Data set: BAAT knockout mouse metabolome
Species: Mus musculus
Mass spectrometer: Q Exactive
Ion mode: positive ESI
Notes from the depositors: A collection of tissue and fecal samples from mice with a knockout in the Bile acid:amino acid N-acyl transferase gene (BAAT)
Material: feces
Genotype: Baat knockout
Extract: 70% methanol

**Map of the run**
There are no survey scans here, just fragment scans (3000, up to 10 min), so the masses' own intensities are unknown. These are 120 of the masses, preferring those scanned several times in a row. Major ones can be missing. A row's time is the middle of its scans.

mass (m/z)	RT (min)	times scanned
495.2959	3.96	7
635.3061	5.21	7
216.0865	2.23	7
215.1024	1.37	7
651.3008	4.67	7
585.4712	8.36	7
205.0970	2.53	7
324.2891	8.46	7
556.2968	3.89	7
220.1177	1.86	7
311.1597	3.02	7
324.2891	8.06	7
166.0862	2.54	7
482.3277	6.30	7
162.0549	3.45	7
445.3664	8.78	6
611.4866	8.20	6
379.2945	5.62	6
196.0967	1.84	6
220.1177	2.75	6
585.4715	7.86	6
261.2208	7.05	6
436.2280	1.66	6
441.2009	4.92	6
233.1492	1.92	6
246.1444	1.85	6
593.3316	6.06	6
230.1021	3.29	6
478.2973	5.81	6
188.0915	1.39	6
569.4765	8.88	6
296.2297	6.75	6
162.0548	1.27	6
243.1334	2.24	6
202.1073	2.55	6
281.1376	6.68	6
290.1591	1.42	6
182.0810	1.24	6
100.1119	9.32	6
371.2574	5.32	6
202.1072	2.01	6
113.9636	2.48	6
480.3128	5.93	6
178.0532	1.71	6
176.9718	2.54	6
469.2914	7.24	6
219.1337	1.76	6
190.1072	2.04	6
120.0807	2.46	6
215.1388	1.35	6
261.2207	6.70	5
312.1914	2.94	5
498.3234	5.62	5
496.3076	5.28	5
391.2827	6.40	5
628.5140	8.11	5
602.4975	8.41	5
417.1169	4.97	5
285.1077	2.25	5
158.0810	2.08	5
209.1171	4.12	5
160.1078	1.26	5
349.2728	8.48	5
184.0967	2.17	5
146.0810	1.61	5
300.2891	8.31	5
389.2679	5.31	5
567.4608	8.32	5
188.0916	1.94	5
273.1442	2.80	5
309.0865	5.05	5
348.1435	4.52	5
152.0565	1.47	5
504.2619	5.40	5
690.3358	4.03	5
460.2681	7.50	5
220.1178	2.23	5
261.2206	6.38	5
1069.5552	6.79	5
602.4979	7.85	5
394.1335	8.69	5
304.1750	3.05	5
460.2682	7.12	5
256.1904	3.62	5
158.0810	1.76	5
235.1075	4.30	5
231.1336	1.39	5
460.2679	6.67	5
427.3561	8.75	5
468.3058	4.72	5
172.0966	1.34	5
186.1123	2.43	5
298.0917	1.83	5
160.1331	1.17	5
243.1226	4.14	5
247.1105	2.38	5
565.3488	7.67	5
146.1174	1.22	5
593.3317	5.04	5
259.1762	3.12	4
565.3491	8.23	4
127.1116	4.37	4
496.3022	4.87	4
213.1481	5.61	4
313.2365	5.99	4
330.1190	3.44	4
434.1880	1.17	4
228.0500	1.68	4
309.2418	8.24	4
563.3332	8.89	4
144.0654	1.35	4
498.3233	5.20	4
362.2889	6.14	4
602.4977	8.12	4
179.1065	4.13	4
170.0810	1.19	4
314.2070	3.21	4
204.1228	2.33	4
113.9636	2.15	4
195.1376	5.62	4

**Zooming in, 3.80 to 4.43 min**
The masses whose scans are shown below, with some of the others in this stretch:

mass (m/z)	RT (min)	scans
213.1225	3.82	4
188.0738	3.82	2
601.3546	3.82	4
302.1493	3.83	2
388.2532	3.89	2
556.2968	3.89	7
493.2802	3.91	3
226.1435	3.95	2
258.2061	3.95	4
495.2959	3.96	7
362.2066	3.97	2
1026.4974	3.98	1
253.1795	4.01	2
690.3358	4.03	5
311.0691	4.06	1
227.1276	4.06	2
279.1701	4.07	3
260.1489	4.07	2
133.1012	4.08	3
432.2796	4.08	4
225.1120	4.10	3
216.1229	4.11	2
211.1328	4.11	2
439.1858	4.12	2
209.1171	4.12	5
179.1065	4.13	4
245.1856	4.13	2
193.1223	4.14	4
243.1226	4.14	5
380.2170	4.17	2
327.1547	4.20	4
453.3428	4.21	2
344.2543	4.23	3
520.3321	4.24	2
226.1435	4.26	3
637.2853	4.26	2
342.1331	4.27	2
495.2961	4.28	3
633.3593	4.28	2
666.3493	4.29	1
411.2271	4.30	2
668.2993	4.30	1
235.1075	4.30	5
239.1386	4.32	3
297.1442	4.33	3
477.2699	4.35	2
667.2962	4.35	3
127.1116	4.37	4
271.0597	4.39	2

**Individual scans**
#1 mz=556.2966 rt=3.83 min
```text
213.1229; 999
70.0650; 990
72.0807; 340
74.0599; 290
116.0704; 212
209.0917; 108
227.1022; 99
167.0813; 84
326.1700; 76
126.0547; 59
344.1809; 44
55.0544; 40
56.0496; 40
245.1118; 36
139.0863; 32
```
Ion C25H42N5O9+, likely [M+H]+ of C25H41N5O9; structure open. Likely class: Polypeptides.
Annotated peaks:
m/z 55.0544 C4H7+
m/z 70.0650 C4H8N+
m/z 72.0807 C4H10N+
m/z 74.0599 C3H8NO+
m/z 116.0704 C5H10NO2+
m/z 126.0547 C6H8NO2+
m/z 167.0813 C8H11N2O2+
m/z 209.0917 C10H13N2O3+
m/z 213.1229 C10H17N2O3+
m/z 227.1022 C10H15N2O4+
m/z 326.1700 C15H24N3O5+
m/z 344.1809 C15H26N3O6+
Candidates for C25H41N5O9 [M+H]+, with the chance of each:
CC(=O)NC(C(=O)NC(C(=O)NC(C(=O)N1CCCC1C(=O)N1CCCC1C(=O)O)C(C)C)C(C)O)C(C)O (in silico) (0.20)
something else (0.80)

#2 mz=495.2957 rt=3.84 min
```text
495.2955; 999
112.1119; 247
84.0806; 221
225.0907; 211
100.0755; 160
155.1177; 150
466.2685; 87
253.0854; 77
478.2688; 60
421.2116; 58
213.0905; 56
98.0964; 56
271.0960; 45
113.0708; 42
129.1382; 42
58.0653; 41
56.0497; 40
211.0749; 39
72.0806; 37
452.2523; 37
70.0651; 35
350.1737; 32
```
Ion C28H39N4O4+, likely [M+H]+ of C28H38N4O4; structure open. Likely class: Macrolactams.
Annotated peaks:
m/z 56.0497 C3H6N+
m/z 58.0653 C3H8N+
m/z 70.0651 C4H8N+
m/z 72.0806 C4H10N+
m/z 84.0806 C5H10N+
m/z 98.0964 C6H12N+
m/z 100.0755 C5H10NO+
m/z 112.1119 C7H14N+
m/z 113.0708 C5H9N2O+
m/z 129.1382 C7H17N2+
m/z 155.1177 C8H15N2O+
m/z 211.0749 C14H11O2+
m/z 213.0905 C14H13O2+
m/z 225.0907 C15H13O2+
m/z 253.0854 C16H13O3+
m/z 271.0960 C16H15O4+
m/z 350.1737 C22H24NO3+
m/z 421.2116 C25H29N2O4+ loss of C3H10N2
m/z 452.2523 C26H34N3O4+ loss of C2H5N
m/z 466.2685 C27H36N3O4+ loss of CH3N
m/z 478.2688 C28H36N3O4+ loss of NH3
m/z 495.2955 C28H39N4O4+ (precursor)
Candidates for C28H38N4O4 [M+H]+, with the chance of each:
O=C1CC2NCCCNCCCCN(CCCN1)C(=O)CCc1ccc(O)c(c1)Oc1ccc2cc1 (in silico) (0.17)
O=C1CC2NCCCNCCCCN(CCCN1)C(=O)C(Cc1ccc(O)cc1)c1cc2ccc1O (in silico) (0.03)
something else (0.80)

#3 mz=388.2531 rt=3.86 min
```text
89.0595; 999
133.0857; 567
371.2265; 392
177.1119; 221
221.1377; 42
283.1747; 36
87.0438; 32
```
[M+NH4]+ of C16H34O9: Octaethylene glycol, OCCOCCOCCOCCOCCOCCOCCOCCO. Likely class: Organooxygen compounds.
Annotated peaks:
m/z 89.0595 C4H9O2+ (piece *CCOCCO)
m/z 133.0857 C6H13O3+ (piece *CCOCCOCCO)
m/z 177.1119 C8H17O4+ (piece *CCOCCOCCOCCO)
m/z 371.2265 C16H35O9+ loss of NH3
Candidates for C16H34O9 [M+NH4]+, with the chance of each:
Octaethylene glycol, OCCOCCOCCOCCOCCOCCOCCOCCO (0.92)
something else (0.08)

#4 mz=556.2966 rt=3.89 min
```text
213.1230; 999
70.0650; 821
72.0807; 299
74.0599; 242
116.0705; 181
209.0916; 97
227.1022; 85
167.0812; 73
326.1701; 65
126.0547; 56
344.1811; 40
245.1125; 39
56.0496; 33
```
Ion C25H42N5O9+, likely [M+H]+ of C25H41N5O9; structure open. Likely class: Polypeptides.
Annotated peaks:
m/z 70.0650 C4H8N+
m/z 72.0807 C4H10N+
m/z 74.0599 C3H8NO+
m/z 116.0705 C5H10NO2+
m/z 126.0547 C6H8NO2+
m/z 167.0812 C8H11N2O2+
m/z 209.0916 C10H13N2O3+
m/z 213.1230 C10H17N2O3+
m/z 227.1022 C10H15N2O4+
m/z 326.1701 C15H24N3O5+
Candidates for C25H41N5O9 [M+H]+, with the chance of each:
CC(=O)NC(C(=O)NC(C(=O)NC(C(=O)N1CCCC1C(=O)N1CCCC1C(=O)O)C(C)C)C(C)O)C(C)O (in silico) (0.20)
something else (0.80)

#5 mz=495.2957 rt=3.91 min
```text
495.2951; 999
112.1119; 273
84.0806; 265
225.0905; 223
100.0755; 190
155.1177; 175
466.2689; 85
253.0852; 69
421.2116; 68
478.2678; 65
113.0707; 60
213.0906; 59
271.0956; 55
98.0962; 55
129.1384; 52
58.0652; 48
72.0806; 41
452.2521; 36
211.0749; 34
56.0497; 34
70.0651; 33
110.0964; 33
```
Ion C28H39N4O4+, likely [M+H]+ of C28H38N4O4; structure open. Likely class: Macrolactams.
Annotated peaks:
m/z 56.0497 C3H6N+
m/z 58.0652 C3H8N+
m/z 70.0651 C4H8N+
m/z 72.0806 C4H10N+
m/z 84.0806 C5H10N+
m/z 98.0962 C6H12N+
m/z 100.0755 C5H10NO+
m/z 110.0964 C7H12N+
m/z 112.1119 C7H14N+
m/z 113.0707 C5H9N2O+
m/z 129.1384 C7H17N2+
m/z 155.1177 C8H15N2O+
m/z 211.0749 C14H11O2+
m/z 213.0906 C14H13O2+
m/z 225.0905 C15H13O2+
m/z 253.0852 C16H13O3+
m/z 271.0956 C16H15O4+
m/z 421.2116 C25H29N2O4+ loss of C3H10N2
m/z 452.2521 C26H34N3O4+ loss of C2H5N
m/z 466.2689 C27H36N3O4+ loss of CH3N
m/z 478.2678 C28H36N3O4+ loss of NH3
m/z 495.2951 C28H39N4O4+ (precursor)
Candidates for C28H38N4O4 [M+H]+, with the chance of each:
O=C1CC2NCCCNCCCCN(CCCN1)C(=O)CCc1ccc(O)c(c1)Oc1ccc2cc1 (in silico) (0.17)
O=C1CC2NCCCNCCCCN(CCCN1)C(=O)C(Cc1ccc(O)cc1)c1cc2ccc1O (in silico) (0.03)
something else (0.80)

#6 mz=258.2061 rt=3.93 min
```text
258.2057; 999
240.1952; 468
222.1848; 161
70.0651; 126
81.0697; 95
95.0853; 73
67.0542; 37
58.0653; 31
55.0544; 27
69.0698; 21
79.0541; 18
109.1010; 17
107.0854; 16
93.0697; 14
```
Ion C14H28NO3+, likely [M+H]+ of C14H27NO3; structure open. Likely class: Fatty Acyls.
Annotated peaks:
m/z 55.0544 C4H7+
m/z 58.0653 C3H8N+
m/z 67.0542 C5H7+
m/z 69.0698 C5H9+
m/z 70.0651 C4H8N+
m/z 81.0697 C6H9+
m/z 95.0853 C7H11+
m/z 222.1848 C14H24NO+ loss of 2 H2O
m/z 240.1952 C14H26NO2+ loss of H2O
m/z 258.2057 C14H28NO3+ (precursor)
Candidates for C14H27NO3 [M+H]+, with the chance of each:
CC1NC(CCCCCCCC(=O)O)CCC1O (0.46)
something else (0.54)

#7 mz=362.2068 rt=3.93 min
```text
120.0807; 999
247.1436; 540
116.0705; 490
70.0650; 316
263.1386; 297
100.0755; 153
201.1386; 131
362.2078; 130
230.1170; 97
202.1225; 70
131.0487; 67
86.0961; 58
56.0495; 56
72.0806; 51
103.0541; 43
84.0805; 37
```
Ion C19H28N3O4+, likely [M+H]+ of C19H27N3O4; structure open. Likely class: Carboxylic acids and derivatives.
Annotated peaks:
m/z 56.0495 C3H6N+
m/z 70.0650 C4H8N+
m/z 72.0806 C4H10N+
m/z 86.0961 C5H12N+
m/z 100.0755 C5H10NO+
m/z 103.0541 C8H7+
m/z 116.0705 C5H10NO2+
m/z 120.0807 C8H10N+
m/z 131.0487 C9H7O+
m/z 201.1386 C13H17N2+
m/z 202.1225 C13H16NO+
m/z 230.1170 C14H16NO2+
m/z 247.1436 C14H19N2O2+
m/z 263.1386 C14H19N2O3+ loss of C5H9NO
m/z 362.2078 C19H28N3O4+ (precursor)
Candidates for C19H27N3O4 [M+H]+, with the chance of each:
NCCCCC(=O)NC(Cc1ccccc1)C(=O)N1CCCC1C(=O)O (in silico) (0.17)
Val-Phe-Pro, CC(C)C(N)C(=O)NC(Cc1ccccc1)C(=O)N1CCCC1C(=O)O (0.04)
something else (0.79)

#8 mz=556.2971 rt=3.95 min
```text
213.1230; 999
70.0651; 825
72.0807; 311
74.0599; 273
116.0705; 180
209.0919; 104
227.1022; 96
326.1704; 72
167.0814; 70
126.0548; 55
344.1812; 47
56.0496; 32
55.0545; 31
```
Ion C25H42N5O9+, likely [M+H]+ of C25H41N5O9; structure open. Likely class: Polypeptides.
Annotated peaks:
m/z 70.0651 C4H8N+
m/z 72.0807 C4H10N+
m/z 74.0599 C3H8NO+
m/z 116.0705 C5H10NO2+
m/z 126.0548 C6H8NO2+
m/z 167.0814 C8H11N2O2+
m/z 209.0919 C10H13N2O3+
m/z 213.1230 C10H17N2O3+
m/z 227.1022 C10H15N2O4+
m/z 326.1704 C15H24N3O5+
m/z 344.1812 C15H26N3O6+
Candidates for C25H41N5O9 [M+H]+, with the chance of each:
CC(=O)NC(C(=O)NC(C(=O)NC(C(=O)N1CCCC1C(=O)N1CCCC1C(=O)O)C(C)C)C(C)O)C(C)O (in silico) (0.20)
something else (0.80)

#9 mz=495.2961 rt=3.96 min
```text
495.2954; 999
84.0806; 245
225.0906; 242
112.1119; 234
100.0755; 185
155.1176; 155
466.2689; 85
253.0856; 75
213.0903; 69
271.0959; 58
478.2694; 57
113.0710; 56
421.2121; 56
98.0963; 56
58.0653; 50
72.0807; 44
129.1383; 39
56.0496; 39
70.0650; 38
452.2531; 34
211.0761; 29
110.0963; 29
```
Ion C28H39N4O4+, likely [M+H]+ of C28H38N4O4; structure open. Likely class: Macrolactams.
Annotated peaks:
m/z 56.0496 C3H6N+
m/z 58.0653 C3H8N+
m/z 70.0650 C4H8N+
m/z 72.0807 C4H10N+
m/z 84.0806 C5H10N+
m/z 98.0963 C6H12N+
m/z 100.0755 C5H10NO+
m/z 110.0963 C7H12N+
m/z 112.1119 C7H14N+
m/z 113.0710 C5H9N2O+
m/z 129.1383 C7H17N2+
m/z 155.1176 C8H15N2O+
m/z 213.0903 C14H13O2+
m/z 225.0906 C15H13O2+
m/z 253.0856 C16H13O3+
m/z 271.0959 C16H15O4+
m/z 421.2121 C25H29N2O4+ loss of C3H10N2
m/z 452.2531 C26H34N3O4+ loss of C2H5N
m/z 466.2689 C27H36N3O4+ loss of CH3N
m/z 478.2694 C28H36N3O4+ loss of NH3
m/z 495.2954 C28H39N4O4+ (precursor)
Candidates for C28H38N4O4 [M+H]+, with the chance of each:
O=C1CC2NCCCNCCCCN(CCCN1)C(=O)CCc1ccc(O)c(c1)Oc1ccc2cc1 (in silico) (0.17)
O=C1CC2NCCCNCCCCN(CCCN1)C(=O)C(Cc1ccc(O)cc1)c1cc2ccc1O (in silico) (0.03)
something else (0.80)

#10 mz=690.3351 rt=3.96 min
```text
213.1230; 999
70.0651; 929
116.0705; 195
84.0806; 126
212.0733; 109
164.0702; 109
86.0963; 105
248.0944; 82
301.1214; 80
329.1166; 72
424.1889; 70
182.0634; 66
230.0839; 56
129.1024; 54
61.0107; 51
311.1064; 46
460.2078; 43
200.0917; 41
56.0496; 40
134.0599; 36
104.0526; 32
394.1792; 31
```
Ion C30H52N5O11S+, likely [M+H]+ of C30H51N5O11S; structure open.
Annotated peaks:
m/z 61.0107 C2H5S+
m/z 70.0651 C4H8N+
m/z 84.0806 C5H10N+
m/z 86.0963 C5H12N+
m/z 116.0705 C5H10NO2+
m/z 129.1024 C6H13N2O+
m/z 164.0702 C9H10NO2+
m/z 182.0634 C9H12NOS+
m/z 200.0917 C9H14NO4+
m/z 212.0733 C10H14NO2S+
m/z 213.1230 C10H17N2O3+
m/z 230.0839 C10H16NO3S+
m/z 248.0944 C10H18NO4S+
m/z 424.1889 C20H30N3O5S+
Candidates for C30H51N5O11S [M+H]+, with the chance of each:
CSCCC(NCC(=O)C(O)C(O)C(O)CO)C(=O)NC(C)C(=O)NC(CC(C)C)C(=O)N1CCCC1C(=O)N1CCCC1C(=O)O (in silico) (0.20)
something else (0.80)

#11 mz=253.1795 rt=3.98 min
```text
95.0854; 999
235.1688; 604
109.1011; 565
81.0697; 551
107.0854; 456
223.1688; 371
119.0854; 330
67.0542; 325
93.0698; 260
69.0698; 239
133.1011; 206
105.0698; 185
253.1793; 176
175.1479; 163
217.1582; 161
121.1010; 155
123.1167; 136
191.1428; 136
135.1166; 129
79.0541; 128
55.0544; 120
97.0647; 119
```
Ion C15H25O3+, likely [M+H]+ of C15H24O3; structure open.
Annotated peaks:
m/z 55.0544 C4H7+
m/z 67.0542 C5H7+
m/z 69.0698 C5H9+
m/z 79.0541 C6H7+
m/z 81.0697 C6H9+
m/z 93.0698 C7H9+
m/z 95.0854 C7H11+
m/z 97.0647 C6H9O+
m/z 105.0698 C8H9+
m/z 107.0854 C8H11+
m/z 109.1011 C8H13+
m/z 119.0854 C9H11+
m/z 121.1010 C9H13+
m/z 123.1167 C9H15+
m/z 133.1011 C10H13+
m/z 135.1166 C10H15+
m/z 175.1479 C13H19+ loss of C2H6O3
m/z 191.1428 C13H19O+ loss of C2H6O2
m/z 217.1582 C15H21O+ loss of 2 H2O
m/z 223.1688 C14H23O2+ loss of CH2O
m/z 235.1688 C15H23O2+ loss of H2O
m/z 253.1793 C15H25O3+ (precursor)

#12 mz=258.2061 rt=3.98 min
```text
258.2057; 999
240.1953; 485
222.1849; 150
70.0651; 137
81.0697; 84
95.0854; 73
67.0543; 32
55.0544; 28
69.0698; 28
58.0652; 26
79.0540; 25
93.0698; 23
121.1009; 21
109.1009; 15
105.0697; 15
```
Ion C14H28NO3+, likely [M+H]+ of C14H27NO3; structure open. Likely class: Fatty Acyls.
Annotated peaks:
m/z 55.0544 C4H7+
m/z 58.0652 C3H8N+
m/z 67.0543 C5H7+
m/z 69.0698 C5H9+
m/z 70.0651 C4H8N+
m/z 79.0540 C6H7+
m/z 81.0697 C6H9+
m/z 93.0698 C7H9+
m/z 95.0854 C7H11+
m/z 121.1009 C9H13+
m/z 222.1849 C14H24NO+ loss of 2 H2O
m/z 240.1953 C14H26NO2+ loss of H2O
m/z 258.2057 C14H28NO3+ (precursor)
Candidates for C14H27NO3 [M+H]+, with the chance of each:
CC1NC(CCCCCCCC(=O)O)CCC1O (0.46)
something else (0.54)

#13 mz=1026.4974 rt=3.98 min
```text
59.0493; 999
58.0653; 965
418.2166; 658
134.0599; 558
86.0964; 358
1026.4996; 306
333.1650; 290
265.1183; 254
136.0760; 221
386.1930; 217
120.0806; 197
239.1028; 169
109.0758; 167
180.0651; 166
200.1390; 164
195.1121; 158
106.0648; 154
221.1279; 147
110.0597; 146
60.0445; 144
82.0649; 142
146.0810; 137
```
Fragments with one fitting formula: 146.0810 C6H12NO3+, 136.0760 C8H10NO+, 120.0806 C8H10N+, 109.0758 C6H9N2+, 106.0648 C7H8N+, 86.0964 C5H12N+, 82.0649 C5H8N+, 60.0445 C2H6NO+, 59.0493 C3H7O+, 58.0653 C3H8N+. Possible markers: 136.0760 (tyrosine immonium), 120.0806 (phenylalanine immonium), 86.0964 (leucine or isoleucine immonium).

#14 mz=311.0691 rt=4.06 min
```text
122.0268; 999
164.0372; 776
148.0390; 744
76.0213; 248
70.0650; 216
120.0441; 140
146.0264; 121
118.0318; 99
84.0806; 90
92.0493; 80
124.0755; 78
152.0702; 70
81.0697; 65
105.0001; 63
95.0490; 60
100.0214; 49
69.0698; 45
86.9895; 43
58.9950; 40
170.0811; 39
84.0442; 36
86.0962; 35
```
Ion C13H15N2O5S+, likely [M+H]+ of C13H14N2O5S; structure open. Likely class: Carboxylic acids and derivatives.
Annotated peaks:
m/z 69.0698 C5H9+
m/z 70.0650 C4H8N+
m/z 76.0213 C2H6NS+
m/z 81.0697 C6H9+
m/z 84.0806 C5H10N+
m/z 86.9895 C3H3OS+
m/z 92.0493 C6H6N+
m/z 95.0490 C6H7O+
m/z 100.0214 C4H6NS+
m/z 105.0001 C3H5O2S+
m/z 118.0318 C4H8NOS+
m/z 120.0441 C7H6NO+
m/z 122.0268 C3H8NO2S+
m/z 124.0755 C7H10NO+
m/z 146.0264 C5H8NO2S+
m/z 148.0390 C8H6NO2+
m/z 152.0702 C8H10NO2+
m/z 164.0372 C5H10NO3S+

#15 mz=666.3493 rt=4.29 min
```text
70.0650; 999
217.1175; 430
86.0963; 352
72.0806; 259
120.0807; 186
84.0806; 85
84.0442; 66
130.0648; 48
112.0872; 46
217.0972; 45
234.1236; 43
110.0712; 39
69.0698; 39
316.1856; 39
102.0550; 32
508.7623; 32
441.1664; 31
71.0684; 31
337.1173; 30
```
Fragments with one fitting formula: 120.0807 C8H10N+, 86.0963 C5H12N+, 84.0806 C5H10N+, 84.0442 C4H6NO+, 72.0806 C4H10N+, 70.0650 C4H8N+. Possible markers: 120.0807 (phenylalanine immonium), 86.0963 (leucine or isoleucine immonium), 70.0650 (proline immonium).

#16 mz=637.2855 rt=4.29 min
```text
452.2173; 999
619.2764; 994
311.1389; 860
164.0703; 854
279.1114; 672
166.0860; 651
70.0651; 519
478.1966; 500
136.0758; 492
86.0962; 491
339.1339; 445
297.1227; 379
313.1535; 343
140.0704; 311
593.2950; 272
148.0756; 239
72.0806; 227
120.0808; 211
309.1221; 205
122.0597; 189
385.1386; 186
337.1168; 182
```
Ion C33H41N4O9+, likely [M+H]+ of C33H40N4O9; structure open. Likely class: Tetrapyrroles and derivatives.
Annotated peaks:
m/z 70.0651 C4H8N+
m/z 72.0806 C4H10N+
m/z 86.0962 C5H12N+
m/z 120.0808 C8H10N+
m/z 122.0597 C7H8NO+
m/z 136.0758 C8H10NO+
m/z 140.0704 C7H10NO2+
m/z 148.0756 C9H10NO+
m/z 164.0703 C9H10NO2+
m/z 166.0860 C9H12NO2+
m/z 279.1114 C17H15N2O2+
m/z 297.1227 C17H17N2O3+
m/z 309.1221 C18H17N2O3+
m/z 311.1389 C18H19N2O3+
m/z 313.1535 C18H21N2O3+
m/z 337.1168 C19H17N2O4+
m/z 339.1339 C19H19N2O4+
m/z 385.1386 C20H21N2O6+
m/z 452.2173 C25H30N3O5+
m/z 478.1966 C26H28N3O6+
m/z 593.2950 C32H41N4O7+ loss of CO2
m/z 619.2764 C33H39N4O8+ loss of H2O
Candidates for C33H40N4O9 [M+H]+, with the chance of each:
CC1=C(CCC(=O)O)C(=Cc2[nH]c(CC3NC(=O)C(C(O)CO)=C3C)c(C)c2CCC(=O)O)N=C1C=C1NC(=O)C(C)=C1CCO (in silico) (0.06)
Cc1c(C=O)[nH]c(Cc2[nH]c3c(c2C)C(=O)C(C(=O)O)C3c2[nH]c(CC3NC(=O)C(CO)C3C)c(C)c2CCC(=O)O)c1CCO (in silico) (0.05)
something else (0.89)

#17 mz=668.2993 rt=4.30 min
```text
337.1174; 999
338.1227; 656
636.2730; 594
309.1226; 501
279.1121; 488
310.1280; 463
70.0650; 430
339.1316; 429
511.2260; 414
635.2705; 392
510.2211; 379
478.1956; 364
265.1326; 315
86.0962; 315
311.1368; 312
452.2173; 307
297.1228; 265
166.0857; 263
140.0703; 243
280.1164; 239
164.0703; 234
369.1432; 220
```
Ion C34H43N4O10+, likely [M+H]+ of C34H42N4O10; structure open. What was isolated is the M+1 isotope of that ion.

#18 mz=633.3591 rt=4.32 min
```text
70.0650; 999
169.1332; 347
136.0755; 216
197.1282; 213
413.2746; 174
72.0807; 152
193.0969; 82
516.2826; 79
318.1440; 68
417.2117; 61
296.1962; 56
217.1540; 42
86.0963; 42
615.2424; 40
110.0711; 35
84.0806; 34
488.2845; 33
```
Ion C31H49N6O8+, likely [M+H]+ of C31H48N6O8; structure open. Likely class: Polypeptides.
Annotated peaks:
m/z 70.0650 C4H8N+
m/z 72.0807 C4H10N+
m/z 86.0963 C5H12N+
m/z 136.0755 C8H10NO+
m/z 169.1332 C9H17N2O+
m/z 193.0969 C10H13N2O2+
m/z 197.1282 C10H17N2O2+
m/z 217.1540 C10H21N2O3+
m/z 296.1962 C15H26N3O3+
m/z 318.1440 C16H20N3O4+
m/z 413.2746 C20H37N4O5+
m/z 417.2117 C21H29N4O5+
Candidates for C31H48N6O8 [M+H]+, with the chance of each:
CC(C)C(NC(=O)C(NC(=O)C(NC(=O)C1CCCN1C(=O)C(Cc1ccc(O)cc1)NC(=O)CN)C(C)C)C(C)C)C(=O)O (in silico) (0.22)
something else (0.78)

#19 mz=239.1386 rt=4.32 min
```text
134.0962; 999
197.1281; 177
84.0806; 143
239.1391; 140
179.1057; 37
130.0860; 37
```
Ion C12H19N2O3+, likely [M+H]+ of C12H18N2O3; structure open. Likely class: Carboxylic acids and derivatives.
Annotated peaks:
m/z 84.0806 C5H10N+
m/z 134.0962 C9H12N+
m/z 197.1281 C10H17N2O2+ loss of C2H2O
m/z 239.1391 C12H19N2O3+ (precursor)
Candidates for C12H18N2O3 [M+H]+, with the chance of each:
CC(=O)NC(CCCCn1cccc1)C(=O)O (in silico) (0.20)
something else (0.80)

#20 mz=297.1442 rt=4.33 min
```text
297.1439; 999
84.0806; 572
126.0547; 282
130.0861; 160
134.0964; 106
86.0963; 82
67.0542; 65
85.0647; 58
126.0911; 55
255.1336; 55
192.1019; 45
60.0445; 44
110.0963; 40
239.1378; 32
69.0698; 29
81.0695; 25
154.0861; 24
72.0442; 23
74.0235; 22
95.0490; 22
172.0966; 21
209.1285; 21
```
Ion C14H21N2O5+, likely [M+H]+ of C14H20N2O5; structure open. Likely class: Carboxylic acids and derivatives.
Annotated peaks:
m/z 60.0445 C2H6NO+
m/z 67.0542 C5H7+
m/z 69.0698 C5H9+
m/z 81.0695 C6H9+
m/z 84.0806 C5H10N+
m/z 85.0647 C5H9O+
m/z 86.0963 C5H12N+
m/z 110.0963 C7H12N+
m/z 126.0547 C6H8NO2+
m/z 126.0911 C7H12NO+
m/z 130.0861 C6H12NO2+
m/z 134.0964 C9H12N+
m/z 154.0861 C8H12NO2+
m/z 192.1019 C11H14NO2+
m/z 239.1378 C12H19N2O3+ loss of C2H2O2
m/z 255.1336 C12H19N2O4+ loss of C2H2O
m/z 297.1439 C14H21N2O5+ (precursor)
Candidates for C14H20N2O5 [M+H]+, with the chance of each:
CC(=O)NC(CCCCn1cc(O)c(=O)cc1C)C(=O)O (in silico) (0.10)
CC(=O)NC(CCCCn1ccc(=O)c(O)c1C)C(=O)O (in silico) (0.07)
something else (0.83)

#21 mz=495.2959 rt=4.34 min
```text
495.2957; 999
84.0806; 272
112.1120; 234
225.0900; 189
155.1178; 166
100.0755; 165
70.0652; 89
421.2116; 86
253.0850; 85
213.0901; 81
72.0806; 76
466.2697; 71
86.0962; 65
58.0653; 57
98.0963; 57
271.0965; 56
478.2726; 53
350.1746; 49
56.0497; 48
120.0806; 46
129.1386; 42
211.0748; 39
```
Ion C28H39N4O4+, likely [M+H]+ of C28H38N4O4; structure open. Likely class: Macrolactams.
Annotated peaks:
m/z 56.0497 C3H6N+
m/z 58.0653 C3H8N+
m/z 70.0652 C4H8N+
m/z 72.0806 C4H10N+
m/z 84.0806 C5H10N+
m/z 86.0962 C5H12N+
m/z 98.0963 C6H12N+
m/z 100.0755 C5H10NO+
m/z 112.1120 C7H14N+
m/z 120.0806 C8H10N+
m/z 129.1386 C7H17N2+
m/z 155.1178 C8H15N2O+
m/z 211.0748 C14H11O2+
m/z 213.0901 C14H13O2+
m/z 225.0900 C15H13O2+
m/z 253.0850 C16H13O3+
m/z 350.1746 C22H24NO3+
m/z 421.2116 C25H29N2O4+ loss of C3H10N2
m/z 466.2697 C27H36N3O4+ loss of CH3N
m/z 495.2957 C28H39N4O4+ (precursor)
Candidates for C28H38N4O4 [M+H]+, with the chance of each:
O=C1CC2NCCCNCCCCN(CCCN1)C(=O)CCc1ccc(O)c(c1)Oc1ccc2cc1 (in silico) (0.17)
O=C1CC2NCCCNCCCCN(CCCN1)C(=O)C(Cc1ccc(O)cc1)c1cc2ccc1O (in silico) (0.03)
something else (0.80)

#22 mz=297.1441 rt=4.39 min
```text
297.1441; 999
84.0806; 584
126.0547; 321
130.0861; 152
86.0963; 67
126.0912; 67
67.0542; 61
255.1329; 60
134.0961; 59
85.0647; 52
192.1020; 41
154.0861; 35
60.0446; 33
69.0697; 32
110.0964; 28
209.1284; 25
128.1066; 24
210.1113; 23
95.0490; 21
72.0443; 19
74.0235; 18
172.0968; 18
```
Ion C14H21N2O5+, likely [M+H]+ of C14H20N2O5; structure open. Likely class: Carboxylic acids and derivatives.
Annotated peaks:
m/z 60.0446 C2H6NO+
m/z 67.0542 C5H7+
m/z 69.0697 C5H9+
m/z 84.0806 C5H10N+
m/z 85.0647 C5H9O+
m/z 86.0963 C5H12N+
m/z 110.0964 C7H12N+
m/z 126.0547 C6H8NO2+
m/z 126.0912 C7H12NO+
m/z 128.1066 C7H14NO+
m/z 130.0861 C6H12NO2+
m/z 134.0961 C9H12N+
m/z 154.0861 C8H12NO2+
m/z 192.1020 C11H14NO2+
m/z 209.1284 C11H17N2O2+ loss of C3H4O3
m/z 210.1113 C11H16NO3+ loss of C3H5NO2
m/z 255.1329 C12H19N2O4+ loss of C2H2O
m/z 297.1441 C14H21N2O5+ (precursor)
Candidates for C14H20N2O5 [M+H]+, with the chance of each:
CC(=O)NC(CCCCn1cc(O)c(=O)cc1C)C(=O)O (in silico) (0.10)
CC(=O)NC(CCCCn1ccc(=O)c(O)c1C)C(=O)O (in silico) (0.07)
something else (0.83)

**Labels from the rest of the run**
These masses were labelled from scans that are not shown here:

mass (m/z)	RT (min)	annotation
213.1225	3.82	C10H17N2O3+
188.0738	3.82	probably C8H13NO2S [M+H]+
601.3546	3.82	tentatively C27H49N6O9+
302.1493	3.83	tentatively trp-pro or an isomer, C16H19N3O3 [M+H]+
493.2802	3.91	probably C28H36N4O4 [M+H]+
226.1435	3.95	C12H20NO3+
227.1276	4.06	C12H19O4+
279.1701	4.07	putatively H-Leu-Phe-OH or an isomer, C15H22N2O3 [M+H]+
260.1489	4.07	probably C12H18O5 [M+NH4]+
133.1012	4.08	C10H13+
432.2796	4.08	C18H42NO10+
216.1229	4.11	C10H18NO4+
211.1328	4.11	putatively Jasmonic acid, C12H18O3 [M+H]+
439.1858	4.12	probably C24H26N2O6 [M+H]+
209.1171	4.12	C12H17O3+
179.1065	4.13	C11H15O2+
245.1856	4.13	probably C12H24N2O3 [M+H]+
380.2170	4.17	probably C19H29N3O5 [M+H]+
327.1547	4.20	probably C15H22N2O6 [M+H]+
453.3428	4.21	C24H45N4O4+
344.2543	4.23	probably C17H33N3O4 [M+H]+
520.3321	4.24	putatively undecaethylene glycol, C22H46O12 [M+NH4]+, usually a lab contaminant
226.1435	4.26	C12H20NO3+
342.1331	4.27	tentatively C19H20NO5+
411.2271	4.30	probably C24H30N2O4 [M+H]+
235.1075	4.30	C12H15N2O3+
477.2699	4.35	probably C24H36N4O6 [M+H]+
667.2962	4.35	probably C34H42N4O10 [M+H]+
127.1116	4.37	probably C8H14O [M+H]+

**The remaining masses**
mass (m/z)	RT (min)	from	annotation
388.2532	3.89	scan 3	Octaethylene glycol, C16H34O9 [M+NH4]+, usually a lab contaminant
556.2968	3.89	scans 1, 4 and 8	probably C25H41N5O9 [M+H]+
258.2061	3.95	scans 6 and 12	probably C14H27NO3 [M+H]+
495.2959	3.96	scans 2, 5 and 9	probably C28H38N4O4 [M+H]+
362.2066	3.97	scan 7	probably C19H27N3O4 [M+H]+
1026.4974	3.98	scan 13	unknown
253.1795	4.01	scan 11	probably C15H24O3 [M+H]+
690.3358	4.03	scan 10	probably C30H51N5O11S [M+H]+
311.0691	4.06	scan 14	probably C13H14N2O5S [M+H]+
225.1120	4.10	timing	probably [M+H-H2O]+ of the molecule that gives 260.1489 (C12H18O5)
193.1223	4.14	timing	probably [M+H-H2O]+ of the molecule that gives 211.1328 (putatively Jasmonic acid)
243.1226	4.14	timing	probably [M+H]+ of the molecule that gives 260.1489 (C12H18O5)
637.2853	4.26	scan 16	probably C33H40N4O9 [M+H]+
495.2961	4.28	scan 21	probably C28H38N4O4 [M+H]+
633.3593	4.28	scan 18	probably C31H48N6O8 [M+H]+
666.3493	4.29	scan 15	unknown
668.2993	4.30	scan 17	perhaps an isotope peak of C34H43N4O10+
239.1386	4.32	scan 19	probably C12H18N2O3 [M+H]+
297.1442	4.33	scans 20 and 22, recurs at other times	probably C14H20N2O5 [M+H]+ (perhaps background, or a peak's tail)
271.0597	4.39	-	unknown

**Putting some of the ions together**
- At 4.07 min, 3 masses probably come from one molecule, C12H18O5: 260.1489 [M+NH4]+, 243.1226 [M+H]+ and 225.1120 [M+H-H2O]+.
- At 4.11 min, 2 masses probably come from one molecule, putatively Jasmonic acid (C12H18O3): 211.1328 [M+H]+ and 193.1223 [M+H-H2O]+.